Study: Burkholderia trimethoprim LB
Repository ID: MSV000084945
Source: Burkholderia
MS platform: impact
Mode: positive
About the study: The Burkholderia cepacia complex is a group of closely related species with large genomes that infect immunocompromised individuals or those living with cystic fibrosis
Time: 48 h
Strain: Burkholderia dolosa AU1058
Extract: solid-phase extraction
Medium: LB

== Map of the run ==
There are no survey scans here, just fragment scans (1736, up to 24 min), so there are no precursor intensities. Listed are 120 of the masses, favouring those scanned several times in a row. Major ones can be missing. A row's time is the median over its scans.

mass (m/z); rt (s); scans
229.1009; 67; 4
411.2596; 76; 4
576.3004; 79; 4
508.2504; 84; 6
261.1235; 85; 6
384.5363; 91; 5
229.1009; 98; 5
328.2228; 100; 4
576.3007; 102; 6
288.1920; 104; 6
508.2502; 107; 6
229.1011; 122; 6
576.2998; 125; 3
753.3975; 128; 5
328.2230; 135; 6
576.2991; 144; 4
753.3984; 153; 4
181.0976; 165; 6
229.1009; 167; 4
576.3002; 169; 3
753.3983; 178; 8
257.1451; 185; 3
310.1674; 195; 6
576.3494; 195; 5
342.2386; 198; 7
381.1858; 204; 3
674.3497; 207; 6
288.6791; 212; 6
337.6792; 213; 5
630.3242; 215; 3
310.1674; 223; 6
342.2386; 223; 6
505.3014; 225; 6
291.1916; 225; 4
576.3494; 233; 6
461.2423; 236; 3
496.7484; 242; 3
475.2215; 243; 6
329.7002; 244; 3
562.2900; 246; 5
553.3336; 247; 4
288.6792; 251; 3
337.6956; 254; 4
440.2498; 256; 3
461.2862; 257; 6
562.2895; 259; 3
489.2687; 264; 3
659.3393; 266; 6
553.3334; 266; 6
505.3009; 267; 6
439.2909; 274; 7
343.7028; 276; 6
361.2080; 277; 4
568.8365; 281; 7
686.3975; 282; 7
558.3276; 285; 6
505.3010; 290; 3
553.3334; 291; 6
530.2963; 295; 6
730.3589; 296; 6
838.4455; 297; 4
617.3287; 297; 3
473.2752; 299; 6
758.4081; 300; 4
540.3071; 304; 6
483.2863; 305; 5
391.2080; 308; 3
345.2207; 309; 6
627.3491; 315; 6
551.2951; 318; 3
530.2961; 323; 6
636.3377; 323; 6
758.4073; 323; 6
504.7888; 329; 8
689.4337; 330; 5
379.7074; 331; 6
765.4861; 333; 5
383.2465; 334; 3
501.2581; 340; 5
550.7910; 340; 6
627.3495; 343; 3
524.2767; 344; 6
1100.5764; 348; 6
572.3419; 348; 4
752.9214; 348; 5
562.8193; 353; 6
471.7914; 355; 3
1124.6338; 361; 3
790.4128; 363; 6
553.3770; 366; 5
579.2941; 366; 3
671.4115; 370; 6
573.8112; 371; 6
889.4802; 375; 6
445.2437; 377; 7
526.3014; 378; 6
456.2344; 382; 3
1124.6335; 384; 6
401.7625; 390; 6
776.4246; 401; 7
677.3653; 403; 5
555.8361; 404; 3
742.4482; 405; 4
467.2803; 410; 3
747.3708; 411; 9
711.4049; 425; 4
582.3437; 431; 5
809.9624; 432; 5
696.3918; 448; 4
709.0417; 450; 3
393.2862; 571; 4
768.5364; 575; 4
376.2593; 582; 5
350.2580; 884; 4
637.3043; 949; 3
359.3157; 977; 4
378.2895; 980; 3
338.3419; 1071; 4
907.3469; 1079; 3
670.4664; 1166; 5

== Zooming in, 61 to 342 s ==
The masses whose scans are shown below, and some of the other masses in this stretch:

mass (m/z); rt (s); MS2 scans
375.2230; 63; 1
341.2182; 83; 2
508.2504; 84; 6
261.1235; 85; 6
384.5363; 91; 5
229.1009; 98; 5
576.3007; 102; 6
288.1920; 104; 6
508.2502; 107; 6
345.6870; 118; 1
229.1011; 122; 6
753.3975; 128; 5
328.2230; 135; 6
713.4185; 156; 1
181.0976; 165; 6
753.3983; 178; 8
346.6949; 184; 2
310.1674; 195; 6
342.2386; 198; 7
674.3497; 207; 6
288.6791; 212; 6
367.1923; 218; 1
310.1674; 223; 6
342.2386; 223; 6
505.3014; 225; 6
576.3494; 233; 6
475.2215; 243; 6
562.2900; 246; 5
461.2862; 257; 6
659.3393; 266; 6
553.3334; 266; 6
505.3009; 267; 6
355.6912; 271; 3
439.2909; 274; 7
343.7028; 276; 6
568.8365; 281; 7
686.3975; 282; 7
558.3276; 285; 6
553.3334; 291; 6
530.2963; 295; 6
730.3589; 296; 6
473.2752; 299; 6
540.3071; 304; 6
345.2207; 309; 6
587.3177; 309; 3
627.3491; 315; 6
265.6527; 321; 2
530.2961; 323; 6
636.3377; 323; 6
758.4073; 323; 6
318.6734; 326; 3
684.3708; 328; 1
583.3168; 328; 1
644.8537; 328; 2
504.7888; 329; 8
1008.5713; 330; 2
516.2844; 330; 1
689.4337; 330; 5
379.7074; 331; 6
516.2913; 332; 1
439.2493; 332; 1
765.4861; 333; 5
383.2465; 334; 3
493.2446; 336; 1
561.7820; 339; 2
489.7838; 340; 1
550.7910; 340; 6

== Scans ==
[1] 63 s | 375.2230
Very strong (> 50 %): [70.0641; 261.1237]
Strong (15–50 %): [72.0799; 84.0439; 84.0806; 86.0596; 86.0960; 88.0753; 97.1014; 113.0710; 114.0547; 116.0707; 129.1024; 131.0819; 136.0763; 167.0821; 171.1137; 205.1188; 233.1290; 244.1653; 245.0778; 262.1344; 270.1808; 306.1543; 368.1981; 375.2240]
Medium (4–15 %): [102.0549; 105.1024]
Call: Ion formula probably C16H31N4O6+. The call may need more than this one scan. (p = 0.60).
Peak formulas, by exact mass: 375.2240 precursor; 270.1808 C13H24N3O3+; 261.1237 C14H17N2O3+; 245.0778 C9H13N2O6+; 244.1653 C11H22N3O3+; 233.1290 C13H17N2O2+; 205.1188 C8H17N2O4+; 171.1137 C8H15N2O2+; 167.0821 C8H11N2O2+; 136.0763 C8H10NO+; 131.0819 C5H11N2O2+; 129.1024 C6H13N2O+; 116.0707 C5H10NO2+; 114.0547 C5H8NO2+; 113.0710 C5H9N2O+; 105.1024 C4H13N2O+; 102.0549 C4H8NO2+; 97.1014 C7H13+; 88.0753 C4H10NO+; 86.0960 C5H12N+; 86.0596 C4H8NO+; 84.0806 C5H10N+; 84.0439 C4H6NO+; 72.0799 C4H10N+

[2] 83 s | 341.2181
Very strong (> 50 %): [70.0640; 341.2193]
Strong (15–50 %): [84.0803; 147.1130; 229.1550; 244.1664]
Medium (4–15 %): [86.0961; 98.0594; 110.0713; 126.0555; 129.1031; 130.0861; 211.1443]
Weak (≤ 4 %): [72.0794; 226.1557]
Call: Ion formula C16H29N4O4+; adduct and structure open. (p = 1.00). Likely class: Polypeptides.
Peak formulas, by exact mass: 341.2193 precursor; 244.1664 C11H22N3O3+ (C5H7NO lost); 226.1557 C11H20N3O2+; 211.1443 C11H19N2O2+; 147.1130 C6H15N2O2+; 130.0861 C6H12NO2+; 129.1031 C6H13N2O+; 126.0555 C6H8NO2+; 110.0713 C5H8N3+; 98.0594 C5H8NO+; 86.0961 C5H12N+; 84.0803 C5H10N+

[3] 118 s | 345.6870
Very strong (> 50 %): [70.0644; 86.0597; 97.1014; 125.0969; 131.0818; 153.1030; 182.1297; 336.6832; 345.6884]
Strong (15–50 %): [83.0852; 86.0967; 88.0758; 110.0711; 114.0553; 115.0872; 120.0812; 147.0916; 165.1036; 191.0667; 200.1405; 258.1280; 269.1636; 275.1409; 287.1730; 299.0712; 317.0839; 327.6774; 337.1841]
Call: Neutral losses: H2O to 327.6774. Fragments with one fitting formula: 131.0818 C5H11N2O2+, 125.0969 C8H13O+, 115.0872 C5H11N2O+, 114.0553 C5H8NO2+, 110.0711 C5H8N3+, 97.1014 C7H13+, 88.0758 C4H10NO+, 86.0967 C5H12N+, 86.0597 C4H8NO+, 83.0852 C6H11+, 70.0644 C4H8N+.

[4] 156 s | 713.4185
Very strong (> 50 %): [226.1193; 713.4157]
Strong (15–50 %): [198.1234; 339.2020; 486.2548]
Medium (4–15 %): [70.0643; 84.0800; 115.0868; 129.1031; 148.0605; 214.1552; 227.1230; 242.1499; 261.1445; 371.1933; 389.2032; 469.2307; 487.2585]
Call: Fragments with one fitting formula: 129.1031 C6H13N2O+, 115.0868 C5H11N2O+.

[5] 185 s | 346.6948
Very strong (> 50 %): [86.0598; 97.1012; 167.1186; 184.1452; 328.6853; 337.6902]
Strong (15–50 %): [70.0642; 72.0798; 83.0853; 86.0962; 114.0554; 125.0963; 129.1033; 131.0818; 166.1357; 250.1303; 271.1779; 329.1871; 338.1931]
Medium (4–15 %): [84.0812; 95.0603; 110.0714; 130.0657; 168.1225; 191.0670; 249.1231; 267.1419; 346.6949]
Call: Neutral losses: H2O to 328.6853. Fragments with one fitting formula: 131.0818 C5H11N2O2+, 130.0657 C9H8N+, 125.0963 C8H13O+, 114.0554 C5H8NO2+, 110.0714 C5H8N3+, 97.1012 C7H13+, 95.0603 C5H7N2+, 86.0962 C5H12N+, 86.0598 C4H8NO+, 84.0812 C5H10N+, 83.0853 C6H11+.

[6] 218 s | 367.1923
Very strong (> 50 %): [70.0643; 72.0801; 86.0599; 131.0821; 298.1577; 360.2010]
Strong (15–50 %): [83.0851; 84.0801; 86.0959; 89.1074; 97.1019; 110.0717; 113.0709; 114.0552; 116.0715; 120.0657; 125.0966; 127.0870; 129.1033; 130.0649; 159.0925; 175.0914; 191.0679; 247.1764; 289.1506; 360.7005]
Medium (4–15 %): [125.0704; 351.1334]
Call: Fragments with one fitting formula: 159.0925 C10H11N2+, 130.0649 C9H8N+, 127.0870 C6H11N2O+, 125.0966 C8H13O+, 116.0715 C5H10NO2+, 114.0552 C5H8NO2+, 113.0709 C5H9N2O+, 97.1019 C7H13+, 89.1074 C4H13N2+, 86.0959 C5H12N+, 86.0599 C4H8NO+, 84.0801 C5H10N+, 83.0851 C6H11+, 72.0801 C4H10N+.

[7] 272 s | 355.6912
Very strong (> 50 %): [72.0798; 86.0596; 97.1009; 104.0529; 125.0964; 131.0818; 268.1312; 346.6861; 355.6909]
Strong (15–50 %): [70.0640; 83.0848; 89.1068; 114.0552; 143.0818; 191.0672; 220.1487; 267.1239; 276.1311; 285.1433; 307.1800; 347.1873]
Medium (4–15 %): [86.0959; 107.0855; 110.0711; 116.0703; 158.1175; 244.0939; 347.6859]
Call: Fragments with one fitting formula: 143.0818 C6H11N2O2+, 131.0818 C5H11N2O2+, 125.0964 C8H13O+, 116.0703 C5H10NO2+, 114.0552 C5H8NO2+, 110.0711 C5H8N3+, 107.0855 C8H11+, 97.1009 C7H13+, 89.1068 C4H13N2+, 86.0959 C5H12N+, 86.0596 C4H8NO+.

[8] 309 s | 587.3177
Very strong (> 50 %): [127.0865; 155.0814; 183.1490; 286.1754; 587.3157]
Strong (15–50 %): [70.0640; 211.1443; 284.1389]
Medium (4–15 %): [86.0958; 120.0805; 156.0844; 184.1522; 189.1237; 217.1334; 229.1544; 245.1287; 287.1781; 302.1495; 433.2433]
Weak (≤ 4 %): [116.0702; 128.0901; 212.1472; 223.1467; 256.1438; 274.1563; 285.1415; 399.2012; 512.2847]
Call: Fragments with one fitting formula: 86.0958 C5H12N+.

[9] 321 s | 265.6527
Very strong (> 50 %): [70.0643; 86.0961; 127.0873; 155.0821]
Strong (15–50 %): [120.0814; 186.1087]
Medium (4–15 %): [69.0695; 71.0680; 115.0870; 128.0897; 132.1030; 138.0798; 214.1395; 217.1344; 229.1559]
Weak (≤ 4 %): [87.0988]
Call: Unknown.

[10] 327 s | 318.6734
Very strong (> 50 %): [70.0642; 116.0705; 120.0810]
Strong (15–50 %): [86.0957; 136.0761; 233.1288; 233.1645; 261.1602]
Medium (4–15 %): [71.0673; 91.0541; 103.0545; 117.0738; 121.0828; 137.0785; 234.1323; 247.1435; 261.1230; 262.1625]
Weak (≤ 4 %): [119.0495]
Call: Fragments with one fitting formula: 116.0705 C5H10NO2+, 103.0545 C8H7+, 91.0541 C7H7+.

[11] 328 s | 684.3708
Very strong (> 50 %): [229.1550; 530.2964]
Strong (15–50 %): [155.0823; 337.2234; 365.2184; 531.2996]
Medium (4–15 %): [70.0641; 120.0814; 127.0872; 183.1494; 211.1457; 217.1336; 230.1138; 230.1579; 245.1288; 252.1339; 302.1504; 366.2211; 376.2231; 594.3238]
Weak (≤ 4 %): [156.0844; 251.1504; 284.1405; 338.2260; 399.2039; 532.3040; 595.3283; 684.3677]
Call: Ion C34H50N7O8+, likely [M+H]+ of C34H49N7O8; structure open. (p = 0.89). Likely class: Polypeptides.
Peak formulas, by exact mass: 684.3677 precursor; 594.3238 C27H44N7O8+ (C7H6 lost); 302.1504 C16H20N3O3+; 252.1339 C12H18N3O3+; 245.1288 C14H17N2O2+; 230.1138 C9H16N3O4+; 217.1336 C13H17N2O+; 155.0823 C7H11N2O2+; 127.0872 C6H11N2O+

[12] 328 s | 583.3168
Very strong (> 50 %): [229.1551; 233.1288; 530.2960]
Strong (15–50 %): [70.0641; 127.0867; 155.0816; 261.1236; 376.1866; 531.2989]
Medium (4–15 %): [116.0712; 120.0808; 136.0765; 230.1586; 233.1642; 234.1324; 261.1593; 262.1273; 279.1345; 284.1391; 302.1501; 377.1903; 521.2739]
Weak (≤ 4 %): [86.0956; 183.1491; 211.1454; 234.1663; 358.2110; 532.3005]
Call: Fragments with one fitting formula: 136.0765 C8H10NO+, 127.0867 C6H11N2O+, 116.0712 C5H10NO2+.

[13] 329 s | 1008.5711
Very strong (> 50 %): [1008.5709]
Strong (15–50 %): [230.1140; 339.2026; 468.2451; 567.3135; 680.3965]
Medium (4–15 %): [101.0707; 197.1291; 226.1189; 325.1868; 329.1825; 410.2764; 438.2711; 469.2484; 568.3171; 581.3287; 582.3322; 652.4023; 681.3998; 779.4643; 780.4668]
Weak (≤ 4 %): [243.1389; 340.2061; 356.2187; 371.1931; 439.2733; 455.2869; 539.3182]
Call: Tentatively CCC(C)C(NC(=O)C(CCC(=O)O)NC(=O)C(CC(C)C)NC(=O)C(CCC(N)=O)NC(=O)C1CCCN1C(=O)C(N)C(C)C)C(=O)NC(C(=O)N1CCCC1C(=O)NC(CC(N)=O)C(=O)O)C(C)C or a related isomer (C46H77N11O14, [M+H]+). (p = 0.51).
Peak formulas, by exact mass: 1008.5709 precursor; 243.1389 C16H19O2+; 230.1140 C9H16N3O4+; 226.1189 C10H16N3O3+; 197.1291 C10H17N2O2+; 101.0707 C4H9N2O+
Chance of each structure for C46H77N11O14 [M+H]+: CCC(C)C(NC(=O)C(CCC(=O)O)NC(=O)C(CC(C)C)NC(=O)C(CCC(N)=O)NC(=O)C1CCCN1C(=O)C(N)C(C)C)C(=O)NC(C(=O)N1CCCC1C(=O)NC(CC(N)=O)C(=O)O)C(C)C: 0.26; not listed: 0.74

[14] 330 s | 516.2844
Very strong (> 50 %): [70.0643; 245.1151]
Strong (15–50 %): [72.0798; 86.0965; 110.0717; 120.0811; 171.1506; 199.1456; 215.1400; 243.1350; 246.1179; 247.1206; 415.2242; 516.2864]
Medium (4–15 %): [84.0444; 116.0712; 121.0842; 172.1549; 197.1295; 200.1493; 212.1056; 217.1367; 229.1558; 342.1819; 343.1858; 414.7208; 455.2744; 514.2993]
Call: Fragments with one fitting formula: 116.0712 C5H10NO2+, 86.0965 C5H12N+, 84.0444 C4H6NO+.

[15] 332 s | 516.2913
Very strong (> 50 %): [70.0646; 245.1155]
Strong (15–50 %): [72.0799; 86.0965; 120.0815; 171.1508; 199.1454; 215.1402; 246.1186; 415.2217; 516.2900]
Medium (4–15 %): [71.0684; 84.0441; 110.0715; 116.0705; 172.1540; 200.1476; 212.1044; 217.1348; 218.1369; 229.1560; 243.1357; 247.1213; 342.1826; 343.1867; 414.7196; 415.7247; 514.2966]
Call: Fragments with one fitting formula: 116.0705 C5H10NO2+, 110.0715 C5H8N3+, 86.0965 C5H12N+, 84.0441 C4H6NO+, 70.0646 C4H8N+.

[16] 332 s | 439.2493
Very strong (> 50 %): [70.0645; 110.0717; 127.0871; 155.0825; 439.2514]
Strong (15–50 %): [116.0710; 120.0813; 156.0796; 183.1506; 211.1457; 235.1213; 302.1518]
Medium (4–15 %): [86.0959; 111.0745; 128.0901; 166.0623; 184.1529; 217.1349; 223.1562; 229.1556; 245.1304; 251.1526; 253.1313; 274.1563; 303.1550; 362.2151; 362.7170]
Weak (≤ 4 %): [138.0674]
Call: Fragments with one fitting formula: 127.0871 C6H11N2O+, 116.0710 C5H10NO2+, 86.0959 C5H12N+, 70.0645 C4H8N+.

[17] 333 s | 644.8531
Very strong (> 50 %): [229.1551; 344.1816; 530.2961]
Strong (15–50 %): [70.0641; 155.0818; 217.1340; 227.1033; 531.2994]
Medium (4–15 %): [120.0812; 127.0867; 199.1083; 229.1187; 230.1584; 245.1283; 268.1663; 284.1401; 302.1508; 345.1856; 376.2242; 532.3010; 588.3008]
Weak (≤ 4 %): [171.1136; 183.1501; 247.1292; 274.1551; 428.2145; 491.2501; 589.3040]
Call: Fragments with one fitting formula: 155.0818 C7H11N2O2+, 127.0867 C6H11N2O+.

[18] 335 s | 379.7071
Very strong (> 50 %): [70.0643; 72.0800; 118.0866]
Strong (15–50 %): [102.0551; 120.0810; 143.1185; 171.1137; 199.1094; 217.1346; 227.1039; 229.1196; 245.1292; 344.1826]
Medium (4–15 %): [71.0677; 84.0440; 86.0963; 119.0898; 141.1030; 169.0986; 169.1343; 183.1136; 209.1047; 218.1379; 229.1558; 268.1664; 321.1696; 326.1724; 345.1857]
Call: Fragments with one fitting formula: 169.1343 C9H17N2O+, 143.1185 C7H15N2O+, 141.1030 C7H13N2O+, 118.0866 C5H12NO2+, 102.0551 C4H8NO2+, 84.0440 C4H6NO+.

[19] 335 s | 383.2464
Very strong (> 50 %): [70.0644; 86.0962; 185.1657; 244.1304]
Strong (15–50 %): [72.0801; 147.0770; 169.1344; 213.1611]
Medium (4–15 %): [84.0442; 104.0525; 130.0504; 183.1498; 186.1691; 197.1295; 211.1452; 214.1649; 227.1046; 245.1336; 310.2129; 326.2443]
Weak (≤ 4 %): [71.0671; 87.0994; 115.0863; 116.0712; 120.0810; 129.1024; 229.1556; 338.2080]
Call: Fragments with one fitting formula: 169.1344 C9H17N2O+, 147.0770 C5H11N2O3+, 130.0504 C5H8NO3+, 86.0962 C5H12N+, 72.0801 C4H10N+, 70.0644 C4H8N+.

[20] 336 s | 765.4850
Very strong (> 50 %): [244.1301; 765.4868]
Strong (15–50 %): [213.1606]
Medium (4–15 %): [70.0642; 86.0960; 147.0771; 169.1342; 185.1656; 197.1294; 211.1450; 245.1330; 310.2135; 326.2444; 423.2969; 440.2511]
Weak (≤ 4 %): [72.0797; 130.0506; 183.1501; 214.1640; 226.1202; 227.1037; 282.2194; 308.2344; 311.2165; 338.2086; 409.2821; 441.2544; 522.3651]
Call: Ion C37H65N8O9+, likely [M+H]+ of C37H64N8O9; structure open. (p = 0.77).
Peak formulas, by exact mass: 765.4868 precursor; 440.2511 C20H34N5O6+; 326.2444 C17H32N3O3+; 310.2135 C16H28N3O3+; 213.1606 C11H21N2O2+; 211.1450 C11H19N2O2+; 197.1294 C10H17N2O2+; 185.1656 C10H21N2O+; 169.1342 C9H17N2O+; 147.0771 C5H11N2O3+; 86.0960 C5H12N+

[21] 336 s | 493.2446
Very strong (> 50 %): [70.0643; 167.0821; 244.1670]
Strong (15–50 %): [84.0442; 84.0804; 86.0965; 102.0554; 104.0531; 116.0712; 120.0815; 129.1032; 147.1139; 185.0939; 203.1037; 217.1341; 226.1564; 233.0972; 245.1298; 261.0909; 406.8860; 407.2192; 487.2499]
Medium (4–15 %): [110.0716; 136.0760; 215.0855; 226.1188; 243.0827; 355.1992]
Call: Fragments with one fitting formula: 136.0760 C8H10NO+, 129.1032 C6H13N2O+, 116.0712 C5H10NO2+, 102.0554 C4H8NO2+, 86.0965 C5H12N+, 84.0804 C5H10N+, 84.0442 C4H6NO+.

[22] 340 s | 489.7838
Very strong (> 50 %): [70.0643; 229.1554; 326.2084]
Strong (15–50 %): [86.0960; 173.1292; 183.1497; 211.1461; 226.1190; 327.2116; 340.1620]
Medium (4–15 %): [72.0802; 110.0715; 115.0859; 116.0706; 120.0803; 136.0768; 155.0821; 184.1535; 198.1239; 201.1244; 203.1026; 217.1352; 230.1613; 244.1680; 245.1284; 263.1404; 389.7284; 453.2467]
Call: Fragments with one fitting formula: 116.0706 C5H10NO2+, 86.0960 C5H12N+, 72.0802 C4H10N+.

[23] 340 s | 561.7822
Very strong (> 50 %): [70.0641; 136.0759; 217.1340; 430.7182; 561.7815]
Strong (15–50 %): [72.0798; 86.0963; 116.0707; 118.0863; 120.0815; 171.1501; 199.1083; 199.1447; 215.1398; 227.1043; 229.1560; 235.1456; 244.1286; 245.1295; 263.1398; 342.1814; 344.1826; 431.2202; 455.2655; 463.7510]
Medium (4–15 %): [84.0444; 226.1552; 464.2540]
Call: Fragments with one fitting formula: 171.1501 C9H19N2O+, 136.0759 C8H10NO+, 118.0863 C5H12NO2+, 116.0707 C5H10NO2+, 86.0963 C5H12N+, 84.0444 C4H6NO+.

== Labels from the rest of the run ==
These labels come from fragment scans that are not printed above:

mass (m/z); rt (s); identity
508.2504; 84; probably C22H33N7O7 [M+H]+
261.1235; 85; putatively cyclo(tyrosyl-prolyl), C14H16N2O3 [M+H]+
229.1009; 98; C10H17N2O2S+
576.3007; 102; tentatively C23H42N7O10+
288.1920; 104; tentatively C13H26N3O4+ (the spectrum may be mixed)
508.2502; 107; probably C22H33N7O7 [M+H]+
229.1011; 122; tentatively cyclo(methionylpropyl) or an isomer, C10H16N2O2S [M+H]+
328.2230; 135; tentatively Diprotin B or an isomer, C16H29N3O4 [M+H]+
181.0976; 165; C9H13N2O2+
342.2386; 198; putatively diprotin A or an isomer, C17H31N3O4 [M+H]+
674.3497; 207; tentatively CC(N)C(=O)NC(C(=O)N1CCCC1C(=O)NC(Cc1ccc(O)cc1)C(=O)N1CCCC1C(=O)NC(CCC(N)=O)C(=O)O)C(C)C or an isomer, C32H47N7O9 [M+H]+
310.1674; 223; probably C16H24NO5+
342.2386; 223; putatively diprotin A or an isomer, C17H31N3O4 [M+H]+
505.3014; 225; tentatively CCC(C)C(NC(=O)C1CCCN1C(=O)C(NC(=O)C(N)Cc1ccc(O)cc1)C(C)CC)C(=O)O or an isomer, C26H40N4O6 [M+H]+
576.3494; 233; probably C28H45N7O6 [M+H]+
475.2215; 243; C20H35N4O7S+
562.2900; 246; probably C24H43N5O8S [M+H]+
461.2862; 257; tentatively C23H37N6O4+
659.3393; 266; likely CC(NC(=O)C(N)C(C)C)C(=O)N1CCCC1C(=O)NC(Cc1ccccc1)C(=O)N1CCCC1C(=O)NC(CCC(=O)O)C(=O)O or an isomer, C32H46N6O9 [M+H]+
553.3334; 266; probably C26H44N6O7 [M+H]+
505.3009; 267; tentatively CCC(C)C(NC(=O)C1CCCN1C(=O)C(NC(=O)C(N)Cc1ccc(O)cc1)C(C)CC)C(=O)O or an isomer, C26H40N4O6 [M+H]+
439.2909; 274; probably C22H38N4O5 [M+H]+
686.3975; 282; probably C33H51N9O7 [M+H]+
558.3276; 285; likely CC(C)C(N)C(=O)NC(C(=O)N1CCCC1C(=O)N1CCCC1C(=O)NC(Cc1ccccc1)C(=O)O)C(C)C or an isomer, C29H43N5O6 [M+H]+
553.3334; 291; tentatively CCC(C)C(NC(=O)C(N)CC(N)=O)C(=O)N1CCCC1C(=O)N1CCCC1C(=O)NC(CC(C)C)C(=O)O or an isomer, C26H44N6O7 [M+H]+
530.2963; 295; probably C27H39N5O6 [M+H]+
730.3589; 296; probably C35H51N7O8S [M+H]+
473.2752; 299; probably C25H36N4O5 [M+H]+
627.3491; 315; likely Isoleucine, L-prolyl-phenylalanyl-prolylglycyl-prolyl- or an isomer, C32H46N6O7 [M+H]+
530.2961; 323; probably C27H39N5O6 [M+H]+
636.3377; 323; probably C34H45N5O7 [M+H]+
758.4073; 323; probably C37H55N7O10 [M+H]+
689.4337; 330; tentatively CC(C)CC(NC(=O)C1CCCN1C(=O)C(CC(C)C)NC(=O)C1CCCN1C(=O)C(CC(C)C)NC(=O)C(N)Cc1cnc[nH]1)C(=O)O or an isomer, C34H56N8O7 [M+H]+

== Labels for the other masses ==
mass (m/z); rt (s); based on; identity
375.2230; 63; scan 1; tentatively C16H31N4O6+
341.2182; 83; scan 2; C16H29N4O4+
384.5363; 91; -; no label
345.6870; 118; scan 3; no label
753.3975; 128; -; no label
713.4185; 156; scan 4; no label
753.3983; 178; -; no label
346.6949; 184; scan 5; no label
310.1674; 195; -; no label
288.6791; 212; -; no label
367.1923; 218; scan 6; no label
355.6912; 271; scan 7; no label
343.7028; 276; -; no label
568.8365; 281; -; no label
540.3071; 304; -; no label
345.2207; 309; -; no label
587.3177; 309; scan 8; no label
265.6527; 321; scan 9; no label
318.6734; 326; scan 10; no label
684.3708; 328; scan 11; probably C34H49N7O8 [M+H]+
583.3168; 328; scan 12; no label
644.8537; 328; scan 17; no label
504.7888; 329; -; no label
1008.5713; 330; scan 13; tentatively CCC(C)C(NC(=O)C(CCC(=O)O)NC(=O)C(CC(C)C)NC(=O)C(CCC(N)=O)NC(=O)C1CCCN1C(=O)C(N)C(C)C)C(=O)NC(C(=O)N1CCCC1C(=O)NC(CC(N)=O)C(=O)O)C(C)C or an isomer, C46H77N11O14 [M+H]+
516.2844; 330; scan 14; no label
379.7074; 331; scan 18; no label
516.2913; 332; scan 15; no label
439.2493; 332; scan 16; no label
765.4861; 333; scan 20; probably C37H64N8O9 [M+H]+
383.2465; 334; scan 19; no label
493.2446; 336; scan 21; no label
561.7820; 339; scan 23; no label
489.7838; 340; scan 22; no label
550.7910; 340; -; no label